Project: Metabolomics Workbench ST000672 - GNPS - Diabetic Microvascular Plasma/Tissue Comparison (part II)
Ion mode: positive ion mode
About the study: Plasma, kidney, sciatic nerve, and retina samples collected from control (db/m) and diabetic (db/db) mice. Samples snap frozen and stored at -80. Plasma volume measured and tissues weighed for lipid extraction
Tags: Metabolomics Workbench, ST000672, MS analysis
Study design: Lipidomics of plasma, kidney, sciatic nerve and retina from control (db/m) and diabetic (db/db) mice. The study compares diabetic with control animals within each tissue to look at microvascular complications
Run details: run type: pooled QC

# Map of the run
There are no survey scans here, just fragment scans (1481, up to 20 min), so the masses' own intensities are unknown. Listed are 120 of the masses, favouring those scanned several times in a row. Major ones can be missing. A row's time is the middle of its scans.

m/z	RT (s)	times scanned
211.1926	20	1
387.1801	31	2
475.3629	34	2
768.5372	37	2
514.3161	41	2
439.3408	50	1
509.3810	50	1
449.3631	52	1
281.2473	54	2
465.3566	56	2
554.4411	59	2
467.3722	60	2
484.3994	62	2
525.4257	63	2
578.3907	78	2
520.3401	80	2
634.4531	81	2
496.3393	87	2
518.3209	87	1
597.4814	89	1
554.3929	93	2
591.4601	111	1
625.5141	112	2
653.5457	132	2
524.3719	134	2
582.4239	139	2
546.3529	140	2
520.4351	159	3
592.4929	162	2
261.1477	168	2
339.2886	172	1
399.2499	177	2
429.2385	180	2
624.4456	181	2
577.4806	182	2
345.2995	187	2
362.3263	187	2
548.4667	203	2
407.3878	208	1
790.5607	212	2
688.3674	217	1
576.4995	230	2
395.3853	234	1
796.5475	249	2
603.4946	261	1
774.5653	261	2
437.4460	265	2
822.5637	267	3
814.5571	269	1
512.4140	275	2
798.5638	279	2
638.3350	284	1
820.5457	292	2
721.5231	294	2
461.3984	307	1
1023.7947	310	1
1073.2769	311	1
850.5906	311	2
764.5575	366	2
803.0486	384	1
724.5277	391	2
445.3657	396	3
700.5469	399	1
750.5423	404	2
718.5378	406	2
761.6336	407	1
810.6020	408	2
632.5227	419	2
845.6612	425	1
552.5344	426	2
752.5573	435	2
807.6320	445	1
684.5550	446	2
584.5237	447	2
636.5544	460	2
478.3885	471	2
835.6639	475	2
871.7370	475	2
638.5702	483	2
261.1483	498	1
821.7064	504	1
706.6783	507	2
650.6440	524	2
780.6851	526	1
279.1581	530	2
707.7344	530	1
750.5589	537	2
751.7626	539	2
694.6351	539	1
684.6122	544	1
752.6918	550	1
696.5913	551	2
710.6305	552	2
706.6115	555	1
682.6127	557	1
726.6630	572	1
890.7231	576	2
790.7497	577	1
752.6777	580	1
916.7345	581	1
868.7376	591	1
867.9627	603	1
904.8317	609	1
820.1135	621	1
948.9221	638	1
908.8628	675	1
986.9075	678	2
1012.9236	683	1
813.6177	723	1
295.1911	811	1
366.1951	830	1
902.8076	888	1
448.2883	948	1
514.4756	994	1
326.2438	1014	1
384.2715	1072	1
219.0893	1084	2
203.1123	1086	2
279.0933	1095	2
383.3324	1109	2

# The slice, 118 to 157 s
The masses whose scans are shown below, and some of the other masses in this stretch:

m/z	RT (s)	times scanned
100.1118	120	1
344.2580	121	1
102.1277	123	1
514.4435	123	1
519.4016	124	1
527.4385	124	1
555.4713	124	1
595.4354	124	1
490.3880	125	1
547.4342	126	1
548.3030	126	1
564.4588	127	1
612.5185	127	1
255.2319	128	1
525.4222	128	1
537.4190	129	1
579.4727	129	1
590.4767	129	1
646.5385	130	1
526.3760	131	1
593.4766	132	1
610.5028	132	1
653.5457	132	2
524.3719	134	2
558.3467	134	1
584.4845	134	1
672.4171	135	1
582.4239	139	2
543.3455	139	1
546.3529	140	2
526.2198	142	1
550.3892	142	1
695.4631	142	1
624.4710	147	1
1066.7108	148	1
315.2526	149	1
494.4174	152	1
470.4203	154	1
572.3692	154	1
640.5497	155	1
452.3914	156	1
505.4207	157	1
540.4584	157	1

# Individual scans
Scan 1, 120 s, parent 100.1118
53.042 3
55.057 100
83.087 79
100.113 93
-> Ion formula C6H14N+; adduct and structure open.

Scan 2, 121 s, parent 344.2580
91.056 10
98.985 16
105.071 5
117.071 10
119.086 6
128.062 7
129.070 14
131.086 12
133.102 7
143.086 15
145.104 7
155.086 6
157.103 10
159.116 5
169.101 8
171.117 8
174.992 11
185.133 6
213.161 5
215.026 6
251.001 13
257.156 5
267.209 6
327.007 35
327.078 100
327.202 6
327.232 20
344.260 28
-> Assigned ions: 327.232 C22H31O2+, 143.086 C11H11+, 131.086 C10H11+, 129.070 C10H9+. Tentative composition C22H34NO2+. Some main peaks are unassigned, so the spectrum may be mixed.

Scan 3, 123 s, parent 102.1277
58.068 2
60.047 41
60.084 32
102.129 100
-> Tentative composition C6H16N+.

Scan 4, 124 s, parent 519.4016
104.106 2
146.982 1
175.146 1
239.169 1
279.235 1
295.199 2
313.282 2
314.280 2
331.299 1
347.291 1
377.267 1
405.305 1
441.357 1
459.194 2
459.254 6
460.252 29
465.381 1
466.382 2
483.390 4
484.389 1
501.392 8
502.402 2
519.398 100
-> Mass differences fit H2O to 501.392. Fragments with one fitting formula: 104.106 C5H14NO+.

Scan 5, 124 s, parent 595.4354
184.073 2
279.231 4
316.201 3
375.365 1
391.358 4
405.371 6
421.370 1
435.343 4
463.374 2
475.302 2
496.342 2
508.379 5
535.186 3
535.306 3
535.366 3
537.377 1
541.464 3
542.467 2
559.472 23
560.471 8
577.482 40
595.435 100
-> Tentative composition C36H60NaO5+. Another ion of the same compound would help confirm this.

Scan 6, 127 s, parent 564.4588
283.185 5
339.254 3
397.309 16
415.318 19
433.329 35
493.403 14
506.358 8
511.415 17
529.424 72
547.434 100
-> Mass differences fit NH3 to 547.434, H2O + NH3 to 529.424.

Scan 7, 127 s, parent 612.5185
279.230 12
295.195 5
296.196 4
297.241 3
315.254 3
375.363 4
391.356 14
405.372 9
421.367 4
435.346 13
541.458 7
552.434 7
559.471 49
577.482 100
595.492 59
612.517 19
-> Fragments: 595.492 C36H67O6+, 577.482 C36H65O5+, 559.471 C36H63O4+. C36H70NO6+; most likely C36H66O6 as [M+NH4]+. No structure assigned.

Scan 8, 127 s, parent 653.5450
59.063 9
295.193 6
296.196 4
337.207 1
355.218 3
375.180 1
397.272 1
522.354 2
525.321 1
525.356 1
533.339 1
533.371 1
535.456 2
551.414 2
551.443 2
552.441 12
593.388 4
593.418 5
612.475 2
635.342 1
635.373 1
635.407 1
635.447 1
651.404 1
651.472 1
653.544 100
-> Ion formula C38H73N2O6+; adduct and structure open. Another ion of the same compound would help confirm this.

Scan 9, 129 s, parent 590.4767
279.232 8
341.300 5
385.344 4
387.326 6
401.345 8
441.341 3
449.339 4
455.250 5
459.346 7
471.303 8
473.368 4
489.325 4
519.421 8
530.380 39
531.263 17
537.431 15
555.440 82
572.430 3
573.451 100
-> Assigned ions: 573.451 C36H61O5+, 555.440 C36H59O4+, 537.431 C36H57O3+, 279.232 C18H31O2+. C36H64NO5+; most likely C36H60O5 as [M+NH4]+. No structure assigned.

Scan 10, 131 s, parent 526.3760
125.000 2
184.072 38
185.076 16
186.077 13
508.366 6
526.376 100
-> Tentative composition C26H55NO7P+. The selected precursor is its M+2 isotope peak.

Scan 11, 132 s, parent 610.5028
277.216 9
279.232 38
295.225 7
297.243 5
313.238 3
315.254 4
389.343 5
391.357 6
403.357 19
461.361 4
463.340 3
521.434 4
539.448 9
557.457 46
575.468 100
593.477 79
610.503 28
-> Assigned product ions: 593.477 C36H65O6+, 575.468 C36H63O5+, 557.457 C36H61O4+. C36H68NO6+; most likely C36H64O6 as [M+NH4]+. No structure assigned.

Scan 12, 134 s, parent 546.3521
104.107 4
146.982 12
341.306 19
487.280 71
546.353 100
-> Fragment formulas: 487.280 C23H45NaO7P+, 341.306 C21H41O3+. [M+Na]+ of LPC 18:0, C26H54NO7P; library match, given at the level the spectrum supports.

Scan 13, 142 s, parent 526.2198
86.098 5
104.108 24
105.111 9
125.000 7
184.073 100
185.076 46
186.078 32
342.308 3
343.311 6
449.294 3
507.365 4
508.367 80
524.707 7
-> Fragments with one fitting formula: 104.108 C5H14NO+, 86.098 C5H12N+.

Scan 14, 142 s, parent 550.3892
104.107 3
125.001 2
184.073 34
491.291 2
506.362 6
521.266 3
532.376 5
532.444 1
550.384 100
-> Fragments: 506.362 C26H53NO6P+, 184.073 C5H15NO4P+. Lipid LPC 20:1 (C28H56NO7P, [M+H]+); chains and positions are not fixed.

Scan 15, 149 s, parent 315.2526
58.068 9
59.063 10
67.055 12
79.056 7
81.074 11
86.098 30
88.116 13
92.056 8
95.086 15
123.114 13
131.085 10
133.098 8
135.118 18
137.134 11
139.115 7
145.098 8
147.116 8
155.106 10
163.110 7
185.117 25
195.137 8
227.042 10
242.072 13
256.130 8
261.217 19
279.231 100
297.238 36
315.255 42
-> Mass differences fit 2 H2O to 279.231. Fragments with one fitting formula: 95.086 C7H11+.

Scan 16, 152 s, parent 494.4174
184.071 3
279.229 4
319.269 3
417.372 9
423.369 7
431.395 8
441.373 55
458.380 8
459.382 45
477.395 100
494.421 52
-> Ranked ion formulas (unconfirmed): C30H56NO4+ 0.49. Mass differences fit NH3 to 477.395, H2O + NH3 to 459.382.

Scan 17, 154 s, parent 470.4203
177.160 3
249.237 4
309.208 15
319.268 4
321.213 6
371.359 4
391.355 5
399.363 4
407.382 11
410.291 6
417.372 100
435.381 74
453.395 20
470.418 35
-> Peaks explained: 453.395 C28H53O4+, 435.381 C28H51O3+, 417.372 C28H49O2+, 399.363 C28H47O+. Ion formula C28H56NO4+; adduct and structure open.

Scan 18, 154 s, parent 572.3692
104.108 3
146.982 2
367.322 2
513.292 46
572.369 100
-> Ion formula C28H56NNaO7P+; adduct and structure open. Another ion of the same compound would help confirm this.

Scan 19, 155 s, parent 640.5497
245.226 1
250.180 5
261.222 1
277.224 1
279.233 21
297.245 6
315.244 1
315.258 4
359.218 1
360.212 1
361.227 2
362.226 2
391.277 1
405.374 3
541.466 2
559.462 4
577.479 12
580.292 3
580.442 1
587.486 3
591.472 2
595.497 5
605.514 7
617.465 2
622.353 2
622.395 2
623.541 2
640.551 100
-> Assigned ions: 605.514 C38H69O5+, 595.497 C36H67O6+, 405.374 C27H49O2+, 297.245 C18H33O3+, 279.233 C18H31O2+, 250.180 C15H24NO2+. Tentative composition C38H74NO6+.

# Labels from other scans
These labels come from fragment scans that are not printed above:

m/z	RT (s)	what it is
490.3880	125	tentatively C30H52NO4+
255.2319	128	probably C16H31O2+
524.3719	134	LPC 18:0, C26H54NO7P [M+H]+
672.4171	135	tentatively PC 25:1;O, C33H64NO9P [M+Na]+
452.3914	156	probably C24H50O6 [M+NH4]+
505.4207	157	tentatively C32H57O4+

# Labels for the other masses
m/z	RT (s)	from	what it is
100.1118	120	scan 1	probably C6H14N+
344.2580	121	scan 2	tentatively C22H34NO2+ (the spectrum may be mixed)
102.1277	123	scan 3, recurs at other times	tentatively C6H16N+ (perhaps background, or a peak's tail)
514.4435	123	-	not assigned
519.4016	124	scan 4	not assigned
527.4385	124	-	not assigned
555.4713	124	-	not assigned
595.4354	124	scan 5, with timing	probably [M+Na]+ of the molecule that gives 590.4767 (C36H60O5)
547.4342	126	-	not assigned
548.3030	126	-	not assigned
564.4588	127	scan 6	not assigned
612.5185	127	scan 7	probably C36H66O6 [M+NH4]+
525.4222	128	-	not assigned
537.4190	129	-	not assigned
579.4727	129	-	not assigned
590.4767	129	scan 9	probably C36H60O5 [M+NH4]+
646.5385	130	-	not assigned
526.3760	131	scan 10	perhaps an isotope peak of C26H55NO7P+
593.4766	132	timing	probably [M+H]+ of the molecule that gives 610.5028 (C36H64O6)
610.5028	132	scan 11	probably C36H64O6 [M+NH4]+
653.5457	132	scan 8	probably C38H73N2O6+
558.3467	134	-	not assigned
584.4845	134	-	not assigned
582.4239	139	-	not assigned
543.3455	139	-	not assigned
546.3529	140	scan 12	putatively LPC 18:0, C26H54NO7P [M+Na]+
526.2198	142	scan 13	not assigned
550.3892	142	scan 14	LPC 20:1, C28H56NO7P [M+H]+
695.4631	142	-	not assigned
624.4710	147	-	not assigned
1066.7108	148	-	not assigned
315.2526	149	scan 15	not assigned
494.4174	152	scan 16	not assigned
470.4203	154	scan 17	C28H56NO4+
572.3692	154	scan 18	probably C28H56NNaO7P+
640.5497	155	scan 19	tentatively C38H74NO6+
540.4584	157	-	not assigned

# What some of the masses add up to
- At 129 s, 2 masses probably come from one molecule, C36H60O5: 590.4767 [M+NH4]+ and 595.4354 [M+Na]+.
- At 132 s, 2 masses probably come from one molecule, C36H64O6: 610.5028 [M+NH4]+ and 593.4766 [M+H]+.